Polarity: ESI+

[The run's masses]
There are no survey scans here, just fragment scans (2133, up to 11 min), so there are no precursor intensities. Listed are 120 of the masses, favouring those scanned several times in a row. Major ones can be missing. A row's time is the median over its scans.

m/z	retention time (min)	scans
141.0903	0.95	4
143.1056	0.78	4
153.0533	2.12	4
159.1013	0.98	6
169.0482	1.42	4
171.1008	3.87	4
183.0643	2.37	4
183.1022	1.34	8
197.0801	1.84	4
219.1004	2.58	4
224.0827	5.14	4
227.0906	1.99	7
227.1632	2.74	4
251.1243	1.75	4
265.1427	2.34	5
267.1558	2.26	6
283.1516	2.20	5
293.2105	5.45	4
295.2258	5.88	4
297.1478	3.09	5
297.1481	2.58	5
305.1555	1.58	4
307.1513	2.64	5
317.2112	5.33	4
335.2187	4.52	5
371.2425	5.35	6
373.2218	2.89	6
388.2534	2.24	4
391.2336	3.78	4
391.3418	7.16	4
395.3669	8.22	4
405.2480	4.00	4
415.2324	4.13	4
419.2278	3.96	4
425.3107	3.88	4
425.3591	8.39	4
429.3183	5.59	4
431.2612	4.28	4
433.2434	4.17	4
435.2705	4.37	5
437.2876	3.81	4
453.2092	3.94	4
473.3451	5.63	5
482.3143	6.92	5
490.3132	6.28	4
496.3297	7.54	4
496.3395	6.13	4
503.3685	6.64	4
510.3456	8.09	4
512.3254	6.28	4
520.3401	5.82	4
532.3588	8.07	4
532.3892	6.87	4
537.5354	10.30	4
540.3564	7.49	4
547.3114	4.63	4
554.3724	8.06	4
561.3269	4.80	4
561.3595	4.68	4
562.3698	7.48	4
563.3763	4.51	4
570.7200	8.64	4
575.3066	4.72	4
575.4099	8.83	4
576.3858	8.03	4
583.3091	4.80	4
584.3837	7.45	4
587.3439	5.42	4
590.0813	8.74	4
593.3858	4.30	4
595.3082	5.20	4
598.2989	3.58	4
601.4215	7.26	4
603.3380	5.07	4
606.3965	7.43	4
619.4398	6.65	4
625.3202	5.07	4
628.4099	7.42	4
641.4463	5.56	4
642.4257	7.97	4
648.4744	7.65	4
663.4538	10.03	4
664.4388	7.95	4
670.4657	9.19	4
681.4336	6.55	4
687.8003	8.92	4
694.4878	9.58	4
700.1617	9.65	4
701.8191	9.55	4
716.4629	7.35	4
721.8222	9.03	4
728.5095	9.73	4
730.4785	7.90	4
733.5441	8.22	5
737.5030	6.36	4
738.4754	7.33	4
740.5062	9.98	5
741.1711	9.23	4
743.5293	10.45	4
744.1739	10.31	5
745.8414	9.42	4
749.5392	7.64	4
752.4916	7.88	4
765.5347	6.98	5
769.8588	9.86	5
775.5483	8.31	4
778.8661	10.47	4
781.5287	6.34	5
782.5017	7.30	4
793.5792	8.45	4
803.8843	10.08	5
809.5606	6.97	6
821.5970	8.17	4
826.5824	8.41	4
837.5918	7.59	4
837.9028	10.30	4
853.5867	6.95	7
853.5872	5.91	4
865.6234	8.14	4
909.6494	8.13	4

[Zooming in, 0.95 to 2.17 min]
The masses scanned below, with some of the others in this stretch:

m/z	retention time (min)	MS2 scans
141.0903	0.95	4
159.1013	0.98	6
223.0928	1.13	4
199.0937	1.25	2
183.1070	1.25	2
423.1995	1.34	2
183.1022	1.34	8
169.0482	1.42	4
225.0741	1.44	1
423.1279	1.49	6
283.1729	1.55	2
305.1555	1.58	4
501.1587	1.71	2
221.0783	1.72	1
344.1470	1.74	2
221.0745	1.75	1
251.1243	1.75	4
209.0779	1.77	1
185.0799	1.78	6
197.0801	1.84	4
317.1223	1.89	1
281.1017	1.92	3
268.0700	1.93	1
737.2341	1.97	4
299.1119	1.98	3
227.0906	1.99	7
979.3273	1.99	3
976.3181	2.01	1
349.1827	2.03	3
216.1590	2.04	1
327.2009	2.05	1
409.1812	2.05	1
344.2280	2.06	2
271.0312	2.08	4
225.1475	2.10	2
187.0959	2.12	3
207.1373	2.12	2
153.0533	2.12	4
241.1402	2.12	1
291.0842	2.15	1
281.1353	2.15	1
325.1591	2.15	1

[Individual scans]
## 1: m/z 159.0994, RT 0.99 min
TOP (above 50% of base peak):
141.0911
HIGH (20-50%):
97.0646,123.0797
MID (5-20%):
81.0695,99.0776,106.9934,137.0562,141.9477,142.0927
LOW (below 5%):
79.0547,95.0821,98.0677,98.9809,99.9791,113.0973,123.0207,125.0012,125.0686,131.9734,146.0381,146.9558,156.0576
Fragments with one fitting formula: 97.0646 C6H9O+, 81.0695 C6H9+.

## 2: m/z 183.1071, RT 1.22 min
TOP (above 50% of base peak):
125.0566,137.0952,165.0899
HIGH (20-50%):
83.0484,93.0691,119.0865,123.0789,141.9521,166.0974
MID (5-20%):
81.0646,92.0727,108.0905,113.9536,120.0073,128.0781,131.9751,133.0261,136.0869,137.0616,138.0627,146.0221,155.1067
Unknown.

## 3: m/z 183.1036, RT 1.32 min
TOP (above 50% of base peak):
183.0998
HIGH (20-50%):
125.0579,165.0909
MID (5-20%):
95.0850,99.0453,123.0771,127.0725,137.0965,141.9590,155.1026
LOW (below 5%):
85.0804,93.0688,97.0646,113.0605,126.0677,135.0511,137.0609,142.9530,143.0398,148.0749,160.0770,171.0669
Mass differences fit C2H6O to 137.0609. Fragments with one fitting formula: 137.0965 C9H13O+.

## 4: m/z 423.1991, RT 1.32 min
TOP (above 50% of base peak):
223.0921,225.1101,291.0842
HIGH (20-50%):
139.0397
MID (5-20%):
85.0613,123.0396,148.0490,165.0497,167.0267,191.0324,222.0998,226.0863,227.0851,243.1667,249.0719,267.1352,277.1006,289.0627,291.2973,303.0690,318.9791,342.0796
Ion formula probably C20H32NaO8+. This scan alone may not settle the call. Confidence 0.84.
Peak assignments: 139.0397: C7H7O3+; 225.1101: C10H18NaO4+; 227.0851: C18H11+; 249.0719: C11H14NaO5+; 291.0842: C13H16NaO6+

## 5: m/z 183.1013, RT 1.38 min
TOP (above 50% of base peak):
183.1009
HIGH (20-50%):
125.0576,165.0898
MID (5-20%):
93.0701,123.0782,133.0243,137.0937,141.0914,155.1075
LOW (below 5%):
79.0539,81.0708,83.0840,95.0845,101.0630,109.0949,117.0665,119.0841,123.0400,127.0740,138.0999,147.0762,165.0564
The ion is C10H15O3+. This scan alone may not settle the call.

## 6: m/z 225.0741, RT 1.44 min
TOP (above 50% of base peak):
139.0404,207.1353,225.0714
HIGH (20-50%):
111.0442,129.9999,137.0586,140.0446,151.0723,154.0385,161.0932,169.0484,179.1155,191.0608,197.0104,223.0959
Fragments with one fitting formula: 140.0446 C5H6N3O2+, 111.0442 C6H7O2+.

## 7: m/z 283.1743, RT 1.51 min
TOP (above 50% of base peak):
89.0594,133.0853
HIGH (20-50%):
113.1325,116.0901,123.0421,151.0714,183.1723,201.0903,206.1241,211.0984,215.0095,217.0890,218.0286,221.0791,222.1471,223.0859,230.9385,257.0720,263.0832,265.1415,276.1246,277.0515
The ion is C12H27O7+. This scan alone may not settle the call.

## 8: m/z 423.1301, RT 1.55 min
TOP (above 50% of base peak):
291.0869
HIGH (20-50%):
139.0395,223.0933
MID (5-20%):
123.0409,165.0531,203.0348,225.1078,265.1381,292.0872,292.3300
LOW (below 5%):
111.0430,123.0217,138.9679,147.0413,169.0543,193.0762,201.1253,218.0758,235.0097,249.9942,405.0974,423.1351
[M+H]+ of C20H22O10; a weak lead is Oc1ccc(C2Oc3cc(OC4OCC(O)C(O)C4O)cc(O)c3CC2O)cc1O or something close to it. This scan alone may not settle the call. Confidence 0.69.
Ranked candidates for C20H22O10 [M+H]+: Oc1ccc(C2Oc3cc(OC4OCC(O)C(O)C4O)cc(O)c3CC2O)cc1O 17%; OCC1OC(Oc2cc(O)c3c(c2)OC(c2ccc(O)c(O)c2)C(O)C3)C(O)C1O 9%; OCC1OC(OC2Cc3c(O)cc(O)cc3OC2c2ccc(O)c(O)c2)C(O)C1O 6%; Oc1cc(O)c2c(c1)OC(c1ccc(O)c(O)c1)C(OC1OCC(O)C(O)C1O)C2 4%; none of these 64%
Peak assignments: 111.0430: C6H7O2+; 139.0395: C7H7O3+; 291.0869: C15H15O6+

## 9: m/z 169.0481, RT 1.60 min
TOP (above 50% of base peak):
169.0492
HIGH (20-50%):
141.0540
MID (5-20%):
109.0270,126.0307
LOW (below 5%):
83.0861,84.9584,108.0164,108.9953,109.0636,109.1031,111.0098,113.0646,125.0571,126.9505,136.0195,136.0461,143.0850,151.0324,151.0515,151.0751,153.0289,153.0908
Mass differences fit CO to 141.0540, C2H4O2 to 109.0270.

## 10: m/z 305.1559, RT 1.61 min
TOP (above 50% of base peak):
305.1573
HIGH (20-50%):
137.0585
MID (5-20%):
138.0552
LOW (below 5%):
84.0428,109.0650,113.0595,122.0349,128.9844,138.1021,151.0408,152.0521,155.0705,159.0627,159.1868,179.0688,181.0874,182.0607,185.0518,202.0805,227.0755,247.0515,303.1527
[M+Na]+ of C12H26O7; a weak lead is Hexaethylene glycol, OCCOCCOCCOCCOCCOCCO or something close to it. This ion alone may not settle the call. Confidence 0.59.
Peak assignments: 109.0650: C7H9O+; 113.0595: C6H9O2+; 137.0585: C8H9O2+; 155.0705: C8H11O3+; 159.0627: C5H12NaO4+

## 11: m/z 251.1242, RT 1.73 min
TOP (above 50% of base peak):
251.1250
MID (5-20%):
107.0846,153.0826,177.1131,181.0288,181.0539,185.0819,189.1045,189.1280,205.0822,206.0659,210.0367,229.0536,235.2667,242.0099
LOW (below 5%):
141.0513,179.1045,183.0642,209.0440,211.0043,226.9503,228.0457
Ion formula probably C12H20NaO4+. This scan alone may not settle the call.

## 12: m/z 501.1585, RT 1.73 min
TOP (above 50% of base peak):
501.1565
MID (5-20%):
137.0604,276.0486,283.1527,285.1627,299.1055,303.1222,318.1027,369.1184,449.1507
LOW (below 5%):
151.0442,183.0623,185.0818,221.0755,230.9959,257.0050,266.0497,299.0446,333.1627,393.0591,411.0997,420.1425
Ion formula probably C20H30NaO13+. This scan alone may not settle the call.

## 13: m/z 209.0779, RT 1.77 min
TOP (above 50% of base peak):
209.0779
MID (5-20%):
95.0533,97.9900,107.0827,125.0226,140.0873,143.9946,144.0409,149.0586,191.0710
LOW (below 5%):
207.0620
Ion formula probably C9H14NaO4+. This scan alone may not settle the call.

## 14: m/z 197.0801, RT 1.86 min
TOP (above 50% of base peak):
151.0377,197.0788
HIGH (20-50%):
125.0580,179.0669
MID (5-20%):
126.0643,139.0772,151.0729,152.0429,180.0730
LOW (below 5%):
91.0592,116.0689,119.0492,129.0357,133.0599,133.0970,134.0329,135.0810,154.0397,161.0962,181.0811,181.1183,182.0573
Mass differences fit C2H6O to 151.0377. Fragments with one fitting formula: 133.0970 C5H13N2O2+.

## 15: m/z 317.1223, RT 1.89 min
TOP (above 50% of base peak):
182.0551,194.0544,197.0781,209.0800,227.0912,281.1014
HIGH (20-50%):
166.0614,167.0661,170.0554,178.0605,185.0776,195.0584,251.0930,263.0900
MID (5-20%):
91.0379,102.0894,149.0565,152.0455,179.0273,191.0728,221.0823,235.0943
Ion formula probably C14H21O8+. This scan alone may not settle the call. Much of the strong signal is not assigned to this ion.

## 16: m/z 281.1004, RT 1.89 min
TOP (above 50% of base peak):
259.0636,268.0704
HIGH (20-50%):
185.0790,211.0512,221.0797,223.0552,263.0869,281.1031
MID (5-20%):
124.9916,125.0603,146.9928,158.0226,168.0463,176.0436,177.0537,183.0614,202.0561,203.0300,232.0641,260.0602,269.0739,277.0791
Ion formula probably C14H17O6+. This scan alone may not settle the call. Much of the strong signal is not assigned to this ion.

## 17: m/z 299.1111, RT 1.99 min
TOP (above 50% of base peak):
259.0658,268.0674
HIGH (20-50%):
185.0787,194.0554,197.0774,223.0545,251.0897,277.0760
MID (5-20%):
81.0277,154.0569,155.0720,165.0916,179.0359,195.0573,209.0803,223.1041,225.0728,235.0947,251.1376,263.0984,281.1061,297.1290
Ion formula probably C14H19O7+. This ion alone may not settle the call. Much of the strong signal is not assigned to this ion.

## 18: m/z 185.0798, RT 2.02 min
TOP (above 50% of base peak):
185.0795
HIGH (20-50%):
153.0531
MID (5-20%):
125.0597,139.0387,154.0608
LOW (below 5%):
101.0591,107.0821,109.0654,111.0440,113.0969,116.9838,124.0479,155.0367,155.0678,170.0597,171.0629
The ion is C9H13O4+. This scan alone may not settle the call.

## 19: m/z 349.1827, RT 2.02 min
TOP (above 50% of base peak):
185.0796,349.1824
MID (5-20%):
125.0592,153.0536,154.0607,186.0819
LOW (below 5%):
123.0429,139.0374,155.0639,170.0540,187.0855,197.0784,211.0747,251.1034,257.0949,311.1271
[M+Na]+ of C14H30O8; best candidate, uncertain: heptaethylene glycol, OCCOCCOCCOCCOCCOCCOCCO. This ion alone may not settle the call. Confidence 0.53.
Peak assignments: 125.0592: C7H9O2+; 153.0536: C8H9O3+; 185.0796: C9H13O4+; 349.1824: C14H30NaO8+ (precursor)

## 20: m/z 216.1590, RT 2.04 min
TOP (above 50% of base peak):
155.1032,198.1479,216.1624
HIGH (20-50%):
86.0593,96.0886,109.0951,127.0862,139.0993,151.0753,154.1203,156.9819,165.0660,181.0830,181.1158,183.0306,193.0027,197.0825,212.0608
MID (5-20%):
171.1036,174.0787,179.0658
Ion formula probably C11H22NO3+.

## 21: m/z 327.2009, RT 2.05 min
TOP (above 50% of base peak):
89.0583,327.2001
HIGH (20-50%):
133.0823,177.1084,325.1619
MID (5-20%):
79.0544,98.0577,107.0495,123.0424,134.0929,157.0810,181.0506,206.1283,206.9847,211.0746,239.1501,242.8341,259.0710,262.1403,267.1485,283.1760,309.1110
Comes out with scan 19, and the two masses fit one molecule, C14H30O8, as [M+Na]+ there and [M+H]+ here. So this ion is probably C14H31O8+.

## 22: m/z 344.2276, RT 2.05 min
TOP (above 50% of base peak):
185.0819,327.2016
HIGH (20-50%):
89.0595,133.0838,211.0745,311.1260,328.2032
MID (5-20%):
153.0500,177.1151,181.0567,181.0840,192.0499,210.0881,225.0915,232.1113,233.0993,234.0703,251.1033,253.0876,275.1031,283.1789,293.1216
Comes out with scan 19, and together they fit one molecule, C14H30O8, as [M+Na]+ there and [M+NH4]+ here. [M+NH4]+ of C14H30O8; best candidate, uncertain: heptaethylene glycol, OCCOCCOCCOCCOCCOCCOCCO.

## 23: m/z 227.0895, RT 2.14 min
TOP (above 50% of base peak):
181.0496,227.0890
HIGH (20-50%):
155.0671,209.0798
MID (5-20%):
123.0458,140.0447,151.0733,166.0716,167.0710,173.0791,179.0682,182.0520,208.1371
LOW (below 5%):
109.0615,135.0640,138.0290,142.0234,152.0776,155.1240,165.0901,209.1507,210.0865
Mass differences fit H2O to 209.0798. Fragments with one fitting formula: 140.0447 C5H6N3O2+.

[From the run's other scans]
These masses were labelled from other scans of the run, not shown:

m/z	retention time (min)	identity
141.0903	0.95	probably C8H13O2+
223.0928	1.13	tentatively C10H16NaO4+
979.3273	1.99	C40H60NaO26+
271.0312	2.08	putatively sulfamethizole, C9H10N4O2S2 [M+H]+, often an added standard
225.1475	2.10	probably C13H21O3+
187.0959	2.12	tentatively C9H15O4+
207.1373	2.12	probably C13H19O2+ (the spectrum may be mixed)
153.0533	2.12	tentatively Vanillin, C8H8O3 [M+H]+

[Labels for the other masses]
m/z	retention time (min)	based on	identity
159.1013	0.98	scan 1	not assigned
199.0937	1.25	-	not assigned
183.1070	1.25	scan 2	not assigned
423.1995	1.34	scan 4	tentatively C20H32NaO8+
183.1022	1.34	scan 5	probably C10H15O3+
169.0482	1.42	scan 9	not assigned
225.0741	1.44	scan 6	not assigned
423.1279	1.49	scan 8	tentatively Oc1ccc(C2Oc3cc(OC4OCC(O)C(O)C4O)cc(O)c3CC2O)cc1O or an isomer, C20H22O10 [M+H]+
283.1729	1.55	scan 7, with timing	probably [M+H]+ of the molecule that gives 305.1555 (tentatively Hexaethylene glycol or an isomer), usually a lab contaminant
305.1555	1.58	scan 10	tentatively Hexaethylene glycol or an isomer, C12H26O7 [M+Na]+, usually a lab contaminant
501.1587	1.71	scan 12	tentatively C20H30NaO13+
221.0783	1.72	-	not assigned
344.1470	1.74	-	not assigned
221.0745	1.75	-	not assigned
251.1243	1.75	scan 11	tentatively C12H20NaO4+
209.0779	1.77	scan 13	tentatively C9H14NaO4+
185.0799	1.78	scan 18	probably C9H13O4+
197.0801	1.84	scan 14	not assigned
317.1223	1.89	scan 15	tentatively C14H21O8+ (the spectrum may be mixed)
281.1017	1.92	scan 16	tentatively C14H17O6+ (the spectrum may be mixed)
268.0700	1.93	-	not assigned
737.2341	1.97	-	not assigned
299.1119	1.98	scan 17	tentatively C14H19O7+ (the spectrum may be mixed)
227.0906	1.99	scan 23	not assigned
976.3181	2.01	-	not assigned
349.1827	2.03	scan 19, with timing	probably [M+Na]+ of the molecule that gives 344.2280 (tentatively heptaethylene glycol), usually a lab contaminant
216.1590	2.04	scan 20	tentatively C11H22NO3+
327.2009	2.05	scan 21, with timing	probably [M+H]+ of the molecule that gives 344.2280 (tentatively heptaethylene glycol), usually a lab contaminant
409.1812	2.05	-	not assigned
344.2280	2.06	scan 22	tentatively heptaethylene glycol, C14H30O8 [M+NH4]+, usually a lab contaminant
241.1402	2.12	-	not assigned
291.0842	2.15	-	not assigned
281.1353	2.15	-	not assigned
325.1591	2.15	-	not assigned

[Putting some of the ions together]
- At 1.58 min, 2 masses probably come from one molecule, tentatively Hexaethylene glycol or an isomer (C12H26O7), usually a lab contaminant: 305.1555 [M+Na]+ and 283.1729 [M+H]+.
- At 2.06 min, 3 masses probably come from one molecule, tentatively heptaethylene glycol (C14H30O8), usually a lab contaminant: 344.2280 [M+NH4]+, 327.2009 [M+H]+ and 349.1827 [M+Na]+.